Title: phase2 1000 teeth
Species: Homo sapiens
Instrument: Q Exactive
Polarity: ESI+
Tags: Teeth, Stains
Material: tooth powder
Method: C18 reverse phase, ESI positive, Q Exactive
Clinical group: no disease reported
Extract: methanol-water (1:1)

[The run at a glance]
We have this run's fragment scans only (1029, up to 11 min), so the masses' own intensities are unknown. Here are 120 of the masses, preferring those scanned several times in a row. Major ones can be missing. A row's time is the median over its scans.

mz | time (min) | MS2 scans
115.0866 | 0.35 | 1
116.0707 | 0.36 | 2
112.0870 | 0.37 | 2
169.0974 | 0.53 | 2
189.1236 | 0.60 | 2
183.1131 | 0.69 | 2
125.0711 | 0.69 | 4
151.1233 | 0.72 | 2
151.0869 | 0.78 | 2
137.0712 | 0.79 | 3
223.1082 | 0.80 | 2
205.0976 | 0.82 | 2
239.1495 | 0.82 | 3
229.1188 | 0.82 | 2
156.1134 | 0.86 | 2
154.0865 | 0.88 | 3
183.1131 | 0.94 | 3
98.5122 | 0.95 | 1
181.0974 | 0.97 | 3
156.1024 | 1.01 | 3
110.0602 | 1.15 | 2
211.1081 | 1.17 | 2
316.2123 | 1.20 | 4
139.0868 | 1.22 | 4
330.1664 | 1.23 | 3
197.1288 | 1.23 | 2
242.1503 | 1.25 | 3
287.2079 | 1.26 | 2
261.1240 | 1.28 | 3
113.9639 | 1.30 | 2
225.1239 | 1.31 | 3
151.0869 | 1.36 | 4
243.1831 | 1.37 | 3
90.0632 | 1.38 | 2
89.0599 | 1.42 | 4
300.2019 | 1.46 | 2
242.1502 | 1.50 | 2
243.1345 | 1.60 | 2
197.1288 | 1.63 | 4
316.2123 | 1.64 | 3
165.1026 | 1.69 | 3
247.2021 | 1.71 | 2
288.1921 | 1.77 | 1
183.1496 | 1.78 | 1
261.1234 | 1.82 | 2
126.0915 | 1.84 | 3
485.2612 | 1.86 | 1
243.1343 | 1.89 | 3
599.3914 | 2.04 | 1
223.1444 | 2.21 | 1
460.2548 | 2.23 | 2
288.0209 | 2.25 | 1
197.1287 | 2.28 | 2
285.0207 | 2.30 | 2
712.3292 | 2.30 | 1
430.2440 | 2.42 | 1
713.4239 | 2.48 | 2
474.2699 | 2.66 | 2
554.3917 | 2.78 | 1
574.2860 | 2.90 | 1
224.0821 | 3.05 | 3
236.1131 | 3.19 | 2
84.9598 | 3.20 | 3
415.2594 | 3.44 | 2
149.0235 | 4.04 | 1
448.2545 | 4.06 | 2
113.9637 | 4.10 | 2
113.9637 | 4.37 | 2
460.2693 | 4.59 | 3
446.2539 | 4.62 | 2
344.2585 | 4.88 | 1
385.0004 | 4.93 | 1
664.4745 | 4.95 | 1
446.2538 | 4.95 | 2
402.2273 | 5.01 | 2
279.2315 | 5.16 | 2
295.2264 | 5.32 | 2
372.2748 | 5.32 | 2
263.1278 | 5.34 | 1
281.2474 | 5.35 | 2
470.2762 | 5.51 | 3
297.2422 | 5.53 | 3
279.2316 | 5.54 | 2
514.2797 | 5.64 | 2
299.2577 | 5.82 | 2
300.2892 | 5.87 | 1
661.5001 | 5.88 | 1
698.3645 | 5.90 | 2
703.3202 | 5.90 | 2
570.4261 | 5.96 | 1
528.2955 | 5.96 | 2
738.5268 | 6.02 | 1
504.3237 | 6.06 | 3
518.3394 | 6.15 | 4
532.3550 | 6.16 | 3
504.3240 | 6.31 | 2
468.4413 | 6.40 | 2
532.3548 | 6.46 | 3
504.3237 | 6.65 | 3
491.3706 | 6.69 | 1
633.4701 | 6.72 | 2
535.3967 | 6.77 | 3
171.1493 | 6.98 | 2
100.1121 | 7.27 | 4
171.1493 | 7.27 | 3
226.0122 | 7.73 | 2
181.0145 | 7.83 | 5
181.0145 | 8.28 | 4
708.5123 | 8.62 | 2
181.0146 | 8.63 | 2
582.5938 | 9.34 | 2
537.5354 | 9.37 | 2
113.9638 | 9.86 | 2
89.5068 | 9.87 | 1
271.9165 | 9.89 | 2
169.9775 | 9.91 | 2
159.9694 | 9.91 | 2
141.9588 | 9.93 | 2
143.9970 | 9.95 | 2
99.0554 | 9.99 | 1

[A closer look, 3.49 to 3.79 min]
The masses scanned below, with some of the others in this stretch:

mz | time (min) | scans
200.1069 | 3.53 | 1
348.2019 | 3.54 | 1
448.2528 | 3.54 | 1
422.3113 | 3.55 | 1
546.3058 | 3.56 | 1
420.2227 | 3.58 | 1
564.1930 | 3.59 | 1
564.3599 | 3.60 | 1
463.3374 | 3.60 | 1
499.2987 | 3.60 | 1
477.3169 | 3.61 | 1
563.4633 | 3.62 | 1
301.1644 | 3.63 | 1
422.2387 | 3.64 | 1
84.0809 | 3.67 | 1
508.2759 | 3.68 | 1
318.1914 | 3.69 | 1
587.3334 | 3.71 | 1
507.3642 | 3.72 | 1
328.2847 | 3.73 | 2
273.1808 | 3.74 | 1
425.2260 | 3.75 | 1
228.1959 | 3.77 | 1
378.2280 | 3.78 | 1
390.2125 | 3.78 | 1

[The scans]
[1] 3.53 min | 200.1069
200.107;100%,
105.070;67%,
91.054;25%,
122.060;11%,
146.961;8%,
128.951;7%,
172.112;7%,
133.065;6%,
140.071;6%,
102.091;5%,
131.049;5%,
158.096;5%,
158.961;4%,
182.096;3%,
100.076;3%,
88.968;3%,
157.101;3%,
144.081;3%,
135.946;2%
Composition C13H14NO+; not identified further.
Peak formulas, by exact mass:
  91.054 = C7H7+
  100.076 = C5H10NO+
  105.070 = C8H9+
  122.060 = C7H8NO+
  131.049 = C9H7O+
  133.065 = C9H9O+
  144.081 = C10H10N+
  157.101 = C12H13+
  158.096 = C11H12N+
  172.112 = C12H14N+
  182.096 = C13H12N+
  200.107 = precursor

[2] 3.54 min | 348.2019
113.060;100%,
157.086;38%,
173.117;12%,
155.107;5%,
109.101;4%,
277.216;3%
[M+NH4]+ of C16H26O7; best candidate, uncertain: Tetraethylene glycol dimethacrylate, C=C(C)C(=O)OCCOCCOCCOCCOC(=O)C(=C)C.
Peak formulas, by exact mass:
  113.060 = C6H9O2+
  155.107 = C9H15O2+
  157.086 = C8H13O3+
  173.117 = C9H17O3+
Candidates for C16H26O7 [M+NH4]+, with the chance of each:
  Tetraethylene glycol dimethacrylate, C=C(C)C(=O)OCCOCCOCCOCCOC(=O)C(=C)C, p=0.59
  none of these, p=0.41

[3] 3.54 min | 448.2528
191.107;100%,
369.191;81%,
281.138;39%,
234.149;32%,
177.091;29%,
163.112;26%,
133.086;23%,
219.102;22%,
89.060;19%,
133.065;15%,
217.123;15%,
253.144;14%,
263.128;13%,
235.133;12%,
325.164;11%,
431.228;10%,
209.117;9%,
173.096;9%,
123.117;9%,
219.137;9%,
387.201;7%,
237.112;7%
Tentative composition C21H38NO9+.
Peak formulas, by exact mass:
  89.060 = C4H9O2+
  123.117 = C9H15+
  133.065 = C9H9O+
  133.086 = C6H13O3+
  163.112 = C11H15O+
  173.096 = C12H13O+
  177.091 = C11H13O2+
  191.107 = C12H15O2+
  209.117 = C12H17O3+
  217.123 = C14H17O2+
  219.102 = C13H15O3+
  219.137 = C14H19O2+
  234.149 = C14H20NO2+
  235.133 = C14H19O3+
  237.112 = C13H17O4+
  253.144 = C14H21O4+
  369.191 = C19H29O7+
  387.201 = C19H31O8+
  431.228 = C21H35O9+

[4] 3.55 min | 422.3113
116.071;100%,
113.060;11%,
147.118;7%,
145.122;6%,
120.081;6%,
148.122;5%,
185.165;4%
Tentative composition C21H44NO7+. A better scan would help confirm this.
Peak formulas, by exact mass:
  113.060 = C6H9O2+
  145.122 = C8H17O2+

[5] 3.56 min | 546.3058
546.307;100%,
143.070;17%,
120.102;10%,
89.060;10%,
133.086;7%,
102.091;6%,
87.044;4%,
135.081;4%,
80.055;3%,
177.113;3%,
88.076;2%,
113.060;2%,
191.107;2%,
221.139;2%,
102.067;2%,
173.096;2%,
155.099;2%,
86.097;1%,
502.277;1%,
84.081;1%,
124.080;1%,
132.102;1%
Ion C30H44NO8+, likely [M+H]+ of C30H43NO8; structure open. Class: Benzene and substituted derivatives.
Peak formulas, by exact mass:
  84.081 = C5H10N+
  86.097 = C5H12N+
  87.044 = C4H7O2+
  88.076 = C4H10NO+
  102.091 = C5H12NO+
  113.060 = C6H9O2+
  120.102 = C5H14NO2+
  132.102 = C6H14NO2+
  135.081 = C9H11O+
  143.070 = C7H11O3+
  173.096 = C12H13O+
  191.107 = C12H15O2+
  546.307 = precursor

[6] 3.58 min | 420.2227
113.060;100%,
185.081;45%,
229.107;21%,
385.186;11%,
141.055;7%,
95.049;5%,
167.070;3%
Ion C19H34NO9+, likely [M+NH4]+ of C19H30O9; structure open.
Peak formulas, by exact mass:
  95.049 = C6H7O+
  113.060 = C6H9O2+
  141.055 = C7H9O3+
  185.081 = C9H13O4+
  229.107 = C11H17O5+
  385.186 = C19H29O8+

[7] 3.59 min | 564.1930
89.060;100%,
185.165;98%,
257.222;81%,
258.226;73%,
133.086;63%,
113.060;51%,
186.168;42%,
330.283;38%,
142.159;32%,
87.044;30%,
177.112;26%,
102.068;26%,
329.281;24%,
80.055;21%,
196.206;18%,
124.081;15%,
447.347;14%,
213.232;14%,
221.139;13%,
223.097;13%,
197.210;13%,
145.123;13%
By mass alone: 145.123 C8H17O2+, 142.159 C9H20N+, 89.060 C4H9O2+, 87.044 C4H7O2+. Often a marker: 89.060 (polyethylene glycol unit); isomers are possible. No confident formula. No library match.

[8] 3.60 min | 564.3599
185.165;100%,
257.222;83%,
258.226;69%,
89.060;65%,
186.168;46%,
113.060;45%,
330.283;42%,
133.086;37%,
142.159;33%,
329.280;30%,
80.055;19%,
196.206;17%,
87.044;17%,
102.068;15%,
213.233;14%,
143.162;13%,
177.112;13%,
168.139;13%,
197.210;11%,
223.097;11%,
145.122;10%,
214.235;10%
By mass alone: 142.159 C9H20N+, 89.060 C4H9O2+, 87.044 C4H7O2+. Often a marker: 89.060 (polyethylene glycol unit); isomers are possible. No confident formula. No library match.

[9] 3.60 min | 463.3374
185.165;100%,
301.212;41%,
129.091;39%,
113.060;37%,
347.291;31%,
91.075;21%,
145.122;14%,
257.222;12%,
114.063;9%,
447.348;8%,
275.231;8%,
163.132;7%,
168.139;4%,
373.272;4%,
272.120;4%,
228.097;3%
By mass alone: 163.132 C8H19O3+, 91.075 C4H11O2+. Formula candidates: C23H47N2O7+, score 0.28. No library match.

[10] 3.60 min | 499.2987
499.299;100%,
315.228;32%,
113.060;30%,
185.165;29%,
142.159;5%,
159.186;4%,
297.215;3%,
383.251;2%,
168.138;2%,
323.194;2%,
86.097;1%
By mass alone: 159.186 C9H23N2+, 142.159 C9H20N+. No confident formula. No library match.

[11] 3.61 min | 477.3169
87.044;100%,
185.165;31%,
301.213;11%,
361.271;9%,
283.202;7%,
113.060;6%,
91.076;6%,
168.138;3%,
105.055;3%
By mass alone: 113.060 C6H9O2+, 91.076 C4H11O2+, 87.044 C4H7O2+. Formula candidates: C23H45N2O8+, score 0.37. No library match.

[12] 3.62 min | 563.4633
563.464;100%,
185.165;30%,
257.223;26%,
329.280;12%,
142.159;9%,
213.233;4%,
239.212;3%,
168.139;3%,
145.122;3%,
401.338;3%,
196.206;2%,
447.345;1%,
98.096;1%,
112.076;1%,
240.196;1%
By mass alone: 142.159 C9H20N+. Formula candidates: C30H63N2O7+, score 0.47. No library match.

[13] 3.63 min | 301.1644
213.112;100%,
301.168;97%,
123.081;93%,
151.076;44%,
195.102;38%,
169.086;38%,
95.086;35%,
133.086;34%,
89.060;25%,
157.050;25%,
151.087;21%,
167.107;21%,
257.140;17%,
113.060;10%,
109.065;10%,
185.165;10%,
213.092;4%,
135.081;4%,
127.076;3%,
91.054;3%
Formula candidates: C15H25O6+, score 0.74. Under C15H25O6+: fragment formulas: 257.140 C13H21O5+, 213.112 C11H17O4+, 195.102 C11H15O3+, 169.086 C9H13O3+, 167.107 C10H15O2+, 157.050 C7H9O4+, 151.076 C9H11O2+, 133.086 C6H13O3+, 123.081 C8H11O+, 113.060 C6H9O2+, 109.065 C7H9O+, 95.086 C7H11+, 89.060 C4H9O2+. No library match.

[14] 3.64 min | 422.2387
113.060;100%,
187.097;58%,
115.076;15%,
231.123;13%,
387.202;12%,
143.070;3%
Ion C19H36NO9+, likely [M+NH4]+ of C19H32O9; structure open.
Peak formulas, by exact mass:
  113.060 = C6H9O2+
  115.076 = C6H11O2+
  187.097 = C9H15O4+
  231.123 = C11H19O5+
  387.202 = C19H31O8+

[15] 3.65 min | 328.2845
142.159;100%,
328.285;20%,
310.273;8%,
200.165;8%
Composition C19H38NO3+; not identified further.
Peak formulas, by exact mass:
  142.159 = C9H20N+
  200.165 = C11H22NO2+
  310.273 = C19H36NO2+
  328.285 = precursor

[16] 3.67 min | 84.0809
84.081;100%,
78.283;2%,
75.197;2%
Tentative composition C5H10N+. A better scan would help confirm this.

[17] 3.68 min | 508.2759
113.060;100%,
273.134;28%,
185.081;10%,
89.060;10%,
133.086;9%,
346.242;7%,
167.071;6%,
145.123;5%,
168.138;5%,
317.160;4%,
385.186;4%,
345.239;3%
Ion C23H42NO11+, likely [M+NH4]+ of C23H38O11; structure open.
Peak formulas, by exact mass:
  89.060 = C4H9O2+
  113.060 = C6H9O2+
  133.086 = C6H13O3+
  145.123 = C8H17O2+
  167.071 = C9H11O3+
  168.138 = C10H18NO+
  185.081 = C9H13O4+
  273.134 = C13H21O6+
  317.160 = C15H25O7+

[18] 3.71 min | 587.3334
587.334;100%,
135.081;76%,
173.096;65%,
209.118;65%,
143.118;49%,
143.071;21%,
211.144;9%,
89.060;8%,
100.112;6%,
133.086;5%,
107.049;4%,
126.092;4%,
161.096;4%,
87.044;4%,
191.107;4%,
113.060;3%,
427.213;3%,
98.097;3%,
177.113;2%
By mass alone: 143.071 C7H11O3+, 126.092 C7H12NO+, 100.112 C6H14N+, 89.060 C4H9O2+. Formula candidates: C32H47N2O8+, score 0.10. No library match.

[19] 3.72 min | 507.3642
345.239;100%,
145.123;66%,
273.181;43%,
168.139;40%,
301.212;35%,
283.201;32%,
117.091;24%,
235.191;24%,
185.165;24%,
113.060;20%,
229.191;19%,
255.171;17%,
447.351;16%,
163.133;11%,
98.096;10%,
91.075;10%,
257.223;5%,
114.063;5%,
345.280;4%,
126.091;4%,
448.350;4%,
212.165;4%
By mass alone: 163.133 C8H19O3+, 145.123 C8H17O2+, 98.096 C6H12N+, 91.075 C4H11O2+. Formula candidates: C25H51N2O8+, score 0.24. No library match.

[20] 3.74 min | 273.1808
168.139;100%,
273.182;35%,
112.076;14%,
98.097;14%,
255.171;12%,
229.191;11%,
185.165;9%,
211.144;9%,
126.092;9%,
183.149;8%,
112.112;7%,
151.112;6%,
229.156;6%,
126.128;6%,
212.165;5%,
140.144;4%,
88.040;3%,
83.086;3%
Composition C13H25N2O4+; not identified further.
Peak formulas, by exact mass:
  98.097 = C6H12N+
  112.076 = C6H10NO+
  112.112 = C7H14N+
  126.092 = C7H12NO+
  126.128 = C8H16N+
  140.144 = C9H18N+
  151.112 = C10H15O+
  168.139 = C10H18NO+
  183.149 = C10H19N2O+
  185.165 = C10H21N2O+
  211.144 = C11H19N2O2+
  212.165 = C12H22NO2+
  229.156 = C11H21N2O3+
  229.191 = C12H25N2O2+
  255.171 = C13H23N2O3+
  273.182 = precursor

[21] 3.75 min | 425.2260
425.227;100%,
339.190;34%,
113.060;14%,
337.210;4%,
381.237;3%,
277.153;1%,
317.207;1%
Ion C19H34N2NaO7+, likely [M+Na]+ of C19H34N2O7; structure open. Class: Carboxylic acids and derivatives.
Peak formulas, by exact mass:
  113.060 = C6H9O2+
  337.210 = C16H30N2NaO4+
  339.190 = C15H28N2NaO5+
  381.237 = C18H34N2NaO5+
  425.227 = precursor
Candidates for C19H34N2O7 [M+Na]+, with the chance of each:
  C=C(C)C(=O)OCCOC(=O)NCC(C)(C)CC(C)CCNC(=O)OCCO, p=0.11
  C=C(C)C(=O)OCCOC(=O)NCCC(C)CC(C)(C)CNC(=O)OCCO, p=0.09
  C=C(C)C(=O)OCCOC(=O)NCC(C)CC(C)(C)CCNC(=O)OCCO (in silico), p=0.07
  C=C(C)C(=O)OCCOC(=O)NCCC(C)(C)CC(C)CNC(=O)OCCO (in silico), p=0.06
  none of these, p=0.67

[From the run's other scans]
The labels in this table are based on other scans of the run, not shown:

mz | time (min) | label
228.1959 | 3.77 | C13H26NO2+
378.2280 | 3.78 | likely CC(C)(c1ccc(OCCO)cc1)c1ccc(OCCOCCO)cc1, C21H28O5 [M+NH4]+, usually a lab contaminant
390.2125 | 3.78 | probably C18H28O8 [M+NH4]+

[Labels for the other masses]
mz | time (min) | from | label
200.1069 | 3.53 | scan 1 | C13H14NO+
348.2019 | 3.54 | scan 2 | tentatively Tetraethylene glycol dimethacrylate, C16H26O7 [M+NH4]+, usually a lab contaminant
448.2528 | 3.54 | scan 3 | tentatively C21H38NO9+
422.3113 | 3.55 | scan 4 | tentatively C21H44NO7+
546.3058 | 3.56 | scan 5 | probably C30H43NO8 [M+H]+
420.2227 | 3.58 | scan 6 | probably C19H30O9 [M+NH4]+
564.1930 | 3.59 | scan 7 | unknown
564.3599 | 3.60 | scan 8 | unknown
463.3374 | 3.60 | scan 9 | unknown
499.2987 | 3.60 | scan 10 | unknown
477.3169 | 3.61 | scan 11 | unknown
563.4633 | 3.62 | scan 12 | unknown
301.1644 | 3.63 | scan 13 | unknown
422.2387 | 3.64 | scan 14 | probably C19H32O9 [M+NH4]+
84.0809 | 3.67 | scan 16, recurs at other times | tentatively C5H10N+ (perhaps background, or a peak's tail)
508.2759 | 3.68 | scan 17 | probably C23H38O11 [M+NH4]+
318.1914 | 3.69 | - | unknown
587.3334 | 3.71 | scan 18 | unknown
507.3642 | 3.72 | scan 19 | unknown
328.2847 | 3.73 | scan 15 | C19H38NO3+
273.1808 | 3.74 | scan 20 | C13H25N2O4+
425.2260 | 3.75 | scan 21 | probably C19H34N2O7 [M+Na]+